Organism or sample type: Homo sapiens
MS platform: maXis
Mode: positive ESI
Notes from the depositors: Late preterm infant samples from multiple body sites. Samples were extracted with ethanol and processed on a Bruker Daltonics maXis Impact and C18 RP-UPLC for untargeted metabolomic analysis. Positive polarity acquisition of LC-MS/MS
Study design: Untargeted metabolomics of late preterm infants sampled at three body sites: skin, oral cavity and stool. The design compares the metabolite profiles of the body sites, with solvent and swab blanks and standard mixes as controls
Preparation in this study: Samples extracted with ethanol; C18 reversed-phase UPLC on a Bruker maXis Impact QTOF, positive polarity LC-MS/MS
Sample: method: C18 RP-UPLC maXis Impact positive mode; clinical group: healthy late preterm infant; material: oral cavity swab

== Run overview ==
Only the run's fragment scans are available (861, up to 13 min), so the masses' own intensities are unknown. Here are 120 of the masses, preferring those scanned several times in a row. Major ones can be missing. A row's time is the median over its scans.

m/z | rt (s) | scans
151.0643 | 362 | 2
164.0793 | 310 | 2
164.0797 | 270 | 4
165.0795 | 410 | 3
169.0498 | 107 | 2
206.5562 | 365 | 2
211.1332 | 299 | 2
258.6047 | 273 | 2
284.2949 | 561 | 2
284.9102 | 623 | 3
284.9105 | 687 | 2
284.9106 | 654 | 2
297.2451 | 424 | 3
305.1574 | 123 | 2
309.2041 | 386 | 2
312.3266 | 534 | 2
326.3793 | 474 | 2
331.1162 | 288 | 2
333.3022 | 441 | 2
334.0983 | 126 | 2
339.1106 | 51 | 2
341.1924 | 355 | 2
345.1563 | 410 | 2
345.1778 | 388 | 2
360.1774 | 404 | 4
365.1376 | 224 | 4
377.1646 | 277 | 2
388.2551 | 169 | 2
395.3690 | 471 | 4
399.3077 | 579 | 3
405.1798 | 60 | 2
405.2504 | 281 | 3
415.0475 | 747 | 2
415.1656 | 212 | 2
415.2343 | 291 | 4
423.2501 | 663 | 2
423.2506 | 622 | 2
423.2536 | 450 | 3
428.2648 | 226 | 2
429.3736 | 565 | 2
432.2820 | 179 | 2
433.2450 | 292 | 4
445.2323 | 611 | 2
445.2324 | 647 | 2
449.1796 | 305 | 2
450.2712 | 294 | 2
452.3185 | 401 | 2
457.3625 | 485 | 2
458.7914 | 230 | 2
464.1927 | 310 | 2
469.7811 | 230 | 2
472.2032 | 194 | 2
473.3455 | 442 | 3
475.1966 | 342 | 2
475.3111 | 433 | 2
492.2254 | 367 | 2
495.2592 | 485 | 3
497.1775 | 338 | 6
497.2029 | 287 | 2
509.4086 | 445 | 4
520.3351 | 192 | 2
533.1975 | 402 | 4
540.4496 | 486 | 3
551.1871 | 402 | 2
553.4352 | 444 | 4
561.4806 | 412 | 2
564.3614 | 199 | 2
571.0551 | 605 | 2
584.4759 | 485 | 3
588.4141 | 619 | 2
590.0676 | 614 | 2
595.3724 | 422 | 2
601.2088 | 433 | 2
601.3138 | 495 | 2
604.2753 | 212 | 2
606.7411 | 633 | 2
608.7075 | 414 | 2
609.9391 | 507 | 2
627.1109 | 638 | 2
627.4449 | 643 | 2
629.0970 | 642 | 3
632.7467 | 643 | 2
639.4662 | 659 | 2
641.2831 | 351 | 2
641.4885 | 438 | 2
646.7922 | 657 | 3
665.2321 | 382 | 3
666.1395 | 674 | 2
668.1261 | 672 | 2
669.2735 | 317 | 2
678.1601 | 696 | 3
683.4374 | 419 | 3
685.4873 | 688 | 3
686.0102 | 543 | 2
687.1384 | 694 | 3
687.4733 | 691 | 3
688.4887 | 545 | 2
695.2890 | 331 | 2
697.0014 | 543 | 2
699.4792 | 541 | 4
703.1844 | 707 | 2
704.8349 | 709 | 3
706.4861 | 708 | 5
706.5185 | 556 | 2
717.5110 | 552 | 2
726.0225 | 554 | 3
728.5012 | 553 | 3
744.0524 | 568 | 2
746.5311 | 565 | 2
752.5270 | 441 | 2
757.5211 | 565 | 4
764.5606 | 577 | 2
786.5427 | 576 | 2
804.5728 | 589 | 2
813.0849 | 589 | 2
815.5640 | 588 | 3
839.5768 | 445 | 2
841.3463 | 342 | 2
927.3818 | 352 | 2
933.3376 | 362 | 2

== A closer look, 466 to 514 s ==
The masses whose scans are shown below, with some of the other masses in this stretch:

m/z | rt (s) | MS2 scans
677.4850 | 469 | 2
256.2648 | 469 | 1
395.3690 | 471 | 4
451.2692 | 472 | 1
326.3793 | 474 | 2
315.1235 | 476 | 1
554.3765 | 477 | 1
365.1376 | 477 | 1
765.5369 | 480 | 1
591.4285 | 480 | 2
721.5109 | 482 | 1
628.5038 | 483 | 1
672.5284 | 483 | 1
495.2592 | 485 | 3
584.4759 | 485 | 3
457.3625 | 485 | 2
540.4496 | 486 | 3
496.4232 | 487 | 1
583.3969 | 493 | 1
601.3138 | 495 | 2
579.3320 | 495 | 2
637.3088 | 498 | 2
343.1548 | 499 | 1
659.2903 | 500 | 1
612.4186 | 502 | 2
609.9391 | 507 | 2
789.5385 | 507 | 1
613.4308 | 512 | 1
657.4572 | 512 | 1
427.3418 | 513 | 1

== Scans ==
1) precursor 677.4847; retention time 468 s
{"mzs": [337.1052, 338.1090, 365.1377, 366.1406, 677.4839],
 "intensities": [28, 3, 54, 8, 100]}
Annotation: Ion formula probably C34H70NaO11+. This ion alone may not settle the call.

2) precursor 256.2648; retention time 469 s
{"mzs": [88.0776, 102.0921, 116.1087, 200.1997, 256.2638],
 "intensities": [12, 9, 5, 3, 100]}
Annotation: Tentatively Palmitamide, CCCCCCCCCCCCCCCC(N)=O or a related isomer (C16H33NO, [M+H]+). (p = 0.67). Class: Fatty Acyls.
Peak assignments:
- 256.2638 C16H34NO+ (precursor)
- 200.1997 C12H26NO+ (C4H8 lost)
- 116.1087 C6H14NO+
- 102.0921 C5H12NO+
- 88.0776 C4H10NO+
Ranked candidates for C16H33NO [M+H]+:
- 0.49 Palmitamide, CCCCCCCCCCCCCCCC(N)=O
- 0.05 N-methylpentadecanamide, CCCCCCCCCCCCCCC(=O)NC
- 0.46 not listed

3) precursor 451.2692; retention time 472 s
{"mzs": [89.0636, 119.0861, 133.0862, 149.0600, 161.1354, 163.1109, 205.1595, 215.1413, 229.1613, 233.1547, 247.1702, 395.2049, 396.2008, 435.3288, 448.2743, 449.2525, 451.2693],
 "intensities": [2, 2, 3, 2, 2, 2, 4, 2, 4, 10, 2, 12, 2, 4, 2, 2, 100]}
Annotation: Ion formula probably C23H40NaO7+. This ion alone may not settle the call. (p = 0.61).
Peak assignments:
- 451.2693 C23H40NaO7+ (precursor)
- 395.2049 C19H32NaO7+ (C4H8 lost)
- 229.1613 C16H21O+
- 205.1595 C14H21O+
- 149.0600 C9H9O2+
- 133.0862 C6H13O3+
- 119.0861 C9H11+

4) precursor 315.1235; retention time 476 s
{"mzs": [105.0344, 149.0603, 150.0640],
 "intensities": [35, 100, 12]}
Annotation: Likely Diethylene glycol dibenzoate, O=C(OCCOCCOC(=O)c1ccccc1)c1ccccc1 or a close isomer (C18H18O5, [M+H]+). (p = 0.89).
Peak assignments:
- 149.0603 C9H9O2+
- 105.0344 C7H5O+
Ranked candidates for C18H18O5 [M+H]+:
- 0.42 Diethylene glycol dibenzoate, O=C(OCCOCCOC(=O)c1ccccc1)c1ccccc1
- 0.58 not listed

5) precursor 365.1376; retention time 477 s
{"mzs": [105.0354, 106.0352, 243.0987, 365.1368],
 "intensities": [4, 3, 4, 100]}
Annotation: Ion formula probably C20H22NaO5+. (p = 0.63).
Peak assignments:
- 365.1368 C20H22NaO5+ (precursor)
- 243.0987 C13H16NaO3+
- 105.0354 C7H5O+
Ranked candidates for C20H22O5 [M+Na]+:
- 0.07 3-(3-benzoyloxypropoxy)propyl benzoate, O=C(OCCCOCCCOC(=O)c1ccccc1)c1ccccc1
- 0.03 COC(=O)C12CC(O)CCC3C4C(C(OC(=O)c5ccccc5)C31)C42
- 0.90 not listed

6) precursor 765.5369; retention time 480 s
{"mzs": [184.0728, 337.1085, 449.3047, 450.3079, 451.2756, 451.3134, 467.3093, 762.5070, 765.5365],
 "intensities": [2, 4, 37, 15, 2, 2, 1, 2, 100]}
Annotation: Ion formula probably C42H79NaO8P+. This ion alone may not settle the call. (p = 0.74).
Peak assignments:
- 765.5365 C42H79NaO8P+ (precursor)
- 467.3093 C23H48O7P+

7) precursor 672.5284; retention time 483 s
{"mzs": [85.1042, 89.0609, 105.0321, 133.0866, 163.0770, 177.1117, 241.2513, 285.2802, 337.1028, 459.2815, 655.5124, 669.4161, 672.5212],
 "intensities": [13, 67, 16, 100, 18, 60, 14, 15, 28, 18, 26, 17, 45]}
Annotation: Ion formula probably C34H74NO11+. This scan alone may not settle the call. (p = 0.71).
Peak assignments:
- 672.5212 C34H74NO11+ (precursor)
- 459.2815 C20H43O11+
- 285.2802 C18H37O2+
- 241.2513 C16H33O+
- 177.1117 C8H17O4+
- 163.0770 C10H11O2+
- 133.0866 C6H13O3+
- 105.0321 C7H5O+
- 89.0609 C4H9O2+
Ranked candidates for C34H70O11 [M+NH4]+:
- 0.24 CCCCCCCCCCCCCCOCCOCCOCCOCCOCCOCCOCCOCCOCCOCCO
- 0.04 CCCCCCCOCCOCCOCCOCCOCCOCCOCCOCCOCCOCCOCCCCCCC
- 0.03 CCCCCCCCOCCOCCOCCOCCOCCOCCOCCOCCOCCOCCOCCCCCC
- 0.69 not listed

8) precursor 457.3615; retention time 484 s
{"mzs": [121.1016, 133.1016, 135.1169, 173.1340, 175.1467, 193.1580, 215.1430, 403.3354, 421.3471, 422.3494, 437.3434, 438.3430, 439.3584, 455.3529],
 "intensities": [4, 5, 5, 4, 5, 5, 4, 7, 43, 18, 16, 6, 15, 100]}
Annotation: Ion C30H47O3+, likely [M+H]+ of C30H46O3; structure open. The selected precursor is its M+2 isotope peak. (p = 0.70)

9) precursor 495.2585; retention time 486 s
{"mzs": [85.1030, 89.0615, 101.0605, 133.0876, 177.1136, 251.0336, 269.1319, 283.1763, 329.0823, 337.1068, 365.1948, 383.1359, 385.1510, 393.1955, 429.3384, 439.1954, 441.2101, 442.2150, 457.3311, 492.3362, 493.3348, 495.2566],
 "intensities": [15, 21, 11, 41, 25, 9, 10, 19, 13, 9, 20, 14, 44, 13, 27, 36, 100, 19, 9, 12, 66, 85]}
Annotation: Losses from the precursor: C4H8 to 439.1954. Fragments with one fitting formula: 89.0615 C4H9O2+, 85.1030 C6H13+. Often a marker: 89.0615 (polyethylene glycol unit); isomers are possible. No formula scored well. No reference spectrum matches.

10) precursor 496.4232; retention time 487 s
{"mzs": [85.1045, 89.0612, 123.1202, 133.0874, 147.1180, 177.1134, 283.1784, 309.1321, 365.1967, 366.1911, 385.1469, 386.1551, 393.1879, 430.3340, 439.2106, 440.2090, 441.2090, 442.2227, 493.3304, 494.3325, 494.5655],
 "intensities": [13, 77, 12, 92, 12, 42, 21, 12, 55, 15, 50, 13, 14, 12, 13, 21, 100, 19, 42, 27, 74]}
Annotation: Ion formula probably C26H58NO7+. This scan alone may not settle the call. Some main peaks are unassigned, so the spectrum may be mixed.

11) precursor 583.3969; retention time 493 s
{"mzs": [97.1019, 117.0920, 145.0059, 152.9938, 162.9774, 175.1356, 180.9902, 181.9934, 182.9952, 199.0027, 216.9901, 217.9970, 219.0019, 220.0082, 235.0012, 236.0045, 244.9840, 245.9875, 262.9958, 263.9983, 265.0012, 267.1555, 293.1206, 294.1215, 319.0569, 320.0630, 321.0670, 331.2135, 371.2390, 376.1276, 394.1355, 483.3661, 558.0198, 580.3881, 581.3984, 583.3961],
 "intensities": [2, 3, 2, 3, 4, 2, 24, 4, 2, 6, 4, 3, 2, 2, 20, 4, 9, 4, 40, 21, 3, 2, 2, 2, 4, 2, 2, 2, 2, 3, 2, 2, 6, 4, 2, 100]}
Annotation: Tentative formulas, best first: C29H60O9P+, score 0.18. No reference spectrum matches.

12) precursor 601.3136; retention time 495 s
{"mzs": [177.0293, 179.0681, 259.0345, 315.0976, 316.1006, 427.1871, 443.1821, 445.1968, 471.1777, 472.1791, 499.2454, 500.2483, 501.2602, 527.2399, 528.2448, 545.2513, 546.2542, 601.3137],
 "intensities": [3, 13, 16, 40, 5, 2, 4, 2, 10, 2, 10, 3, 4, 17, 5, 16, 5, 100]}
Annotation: Ion C28H51NaO10P+, likely [M+Na]+ of C28H51O10P; structure open. This scan alone may not settle the call. (p = 0.79).
Peak assignments:
- 601.3137 C28H51NaO10P+ (precursor)
- 545.2513 C24H43NaO10P+ (C4H8 lost)
- 527.2399 C24H41NaO9P+ (C4H10O lost)
- 471.1777 C20H33NaO9P+
- 443.1821 C19H33NaO8P+
- 427.1871 C19H33NaO7P+
- 179.0681 C8H12NaO3+
- 177.0293 C4H11NaO4P+

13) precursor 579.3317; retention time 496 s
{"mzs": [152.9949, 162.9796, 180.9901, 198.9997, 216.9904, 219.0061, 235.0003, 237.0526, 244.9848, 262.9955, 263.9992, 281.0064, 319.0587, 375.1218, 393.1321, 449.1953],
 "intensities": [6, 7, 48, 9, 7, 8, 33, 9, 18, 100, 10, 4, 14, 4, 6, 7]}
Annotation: Elutes with scan 12, and the two masses fit one molecule, C28H51O10P, as [M+Na]+ there and [M+H]+ here. So this ion is probably C28H52O10P+.
Peak assignments:
- 449.1953 C20H34O9P+
- 393.1321 C16H26O9P+
- 244.9848 C8H6O7P+
- 237.0526 C8H14O6P+
- 235.0003 C7H8O7P+
- 216.9904 C7H6O6P+
- 198.9997 C4H8O7P+
- 180.9901 C4H6O6P+
- 162.9796 C4H4O5P+
- 152.9949 C3H6O5P+
Ranked candidates for C28H51O10P [M+H]+:
- 0.13 CCCCOC(=O)CC(C(=O)OCCCC)P(=O)(OCCCC)C(CC(=O)OCCCC)C(=O)OCCCC (in silico)
- 0.87 not listed

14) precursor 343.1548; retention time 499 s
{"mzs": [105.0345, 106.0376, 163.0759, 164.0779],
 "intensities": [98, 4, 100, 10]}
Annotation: Tentatively Di(propylene glycol) dibenzoate, CC(COCC(C)OC(=O)c1ccccc1)OC(=O)c1ccccc1 (C20H22O5, [M+H]+). (p = 0.61). Class: Benzene and substituted derivatives.
Peak assignments:
- 163.0759 C10H11O2+
- 105.0345 C7H5O+
Ranked candidates for C20H22O5 [M+H]+:
- 0.61 Di(propylene glycol) dibenzoate, CC(COCC(C)OC(=O)c1ccccc1)OC(=O)c1ccccc1
- 0.11 2-(2-benzoyloxypropoxy)propyl benzoate, CC(COC(=O)c1ccccc1)OCC(C)OC(=O)c1ccccc1
- 0.10 3-(3-benzoyloxypropoxy)propyl benzoate, O=C(OCCCOCCCOC(=O)c1ccccc1)c1ccccc1
- 0.09 2-(1-benzoyloxypropan-2-yloxy)propyl benzoate, CC(COC(=O)c1ccccc1)OC(C)COC(=O)c1ccccc1
- 0.09 not listed

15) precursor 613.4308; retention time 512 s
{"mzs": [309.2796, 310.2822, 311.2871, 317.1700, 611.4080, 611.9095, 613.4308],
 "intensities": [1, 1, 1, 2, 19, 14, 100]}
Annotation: Ion formula probably C32H62NaO9+. This ion alone may not settle the call.

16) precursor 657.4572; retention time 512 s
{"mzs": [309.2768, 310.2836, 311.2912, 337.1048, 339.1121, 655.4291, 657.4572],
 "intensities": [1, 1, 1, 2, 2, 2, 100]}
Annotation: Ion formula C34H66NaO10+; adduct and structure open. This scan alone may not settle the call.

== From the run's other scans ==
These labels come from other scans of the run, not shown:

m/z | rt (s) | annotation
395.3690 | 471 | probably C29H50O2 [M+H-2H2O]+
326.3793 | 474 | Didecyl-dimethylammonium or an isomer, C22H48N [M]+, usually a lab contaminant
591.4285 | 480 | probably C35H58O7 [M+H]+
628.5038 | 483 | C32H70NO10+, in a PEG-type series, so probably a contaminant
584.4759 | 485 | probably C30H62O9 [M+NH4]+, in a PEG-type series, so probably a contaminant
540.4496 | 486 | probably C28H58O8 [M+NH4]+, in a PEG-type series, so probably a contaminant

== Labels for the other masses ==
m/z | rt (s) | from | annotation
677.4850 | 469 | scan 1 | tentatively C34H70NaO11+
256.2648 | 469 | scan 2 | tentatively Palmitamide or an isomer, C16H33NO [M+H]+, usually a lab contaminant
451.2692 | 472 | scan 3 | tentatively C23H40NaO7+
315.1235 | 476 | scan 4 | likely Diethylene glycol dibenzoate or an isomer, C18H18O5 [M+H]+, usually a lab contaminant
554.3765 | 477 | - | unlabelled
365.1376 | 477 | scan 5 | tentatively C20H22NaO5+
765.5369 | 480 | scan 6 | tentatively C42H79NaO8P+
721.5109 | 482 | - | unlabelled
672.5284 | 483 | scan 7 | tentatively C34H74NO11+, in a PEG-type series, so probably a contaminant
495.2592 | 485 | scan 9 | unlabelled
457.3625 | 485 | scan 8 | perhaps an isotope peak of C30H47O3+
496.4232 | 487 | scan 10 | tentatively C26H58NO7+ (the spectrum may be mixed), in a PEG-type series, so probably a contaminant
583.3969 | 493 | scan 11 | unlabelled
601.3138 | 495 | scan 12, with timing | probably [M+Na]+ of the molecule that gives 579.3320 (C28H51O10P)
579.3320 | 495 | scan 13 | probably C28H51O10P [M+H]+
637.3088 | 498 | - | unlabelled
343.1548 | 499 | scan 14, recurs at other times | tentatively Di(propylene glycol) dibenzoate, C20H22O5 [M+H]+, usually a lab contaminant (perhaps background, or a peak's tail)
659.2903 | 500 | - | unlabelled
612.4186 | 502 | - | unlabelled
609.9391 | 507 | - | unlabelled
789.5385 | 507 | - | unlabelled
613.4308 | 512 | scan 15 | tentatively C32H62NaO9+
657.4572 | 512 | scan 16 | probably C34H66NaO10+
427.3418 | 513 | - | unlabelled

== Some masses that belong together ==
- At 495 s, 2 masses probably come from one molecule, C28H51O10P: 579.3320 [M+H]+ and 601.3138 [M+Na]+.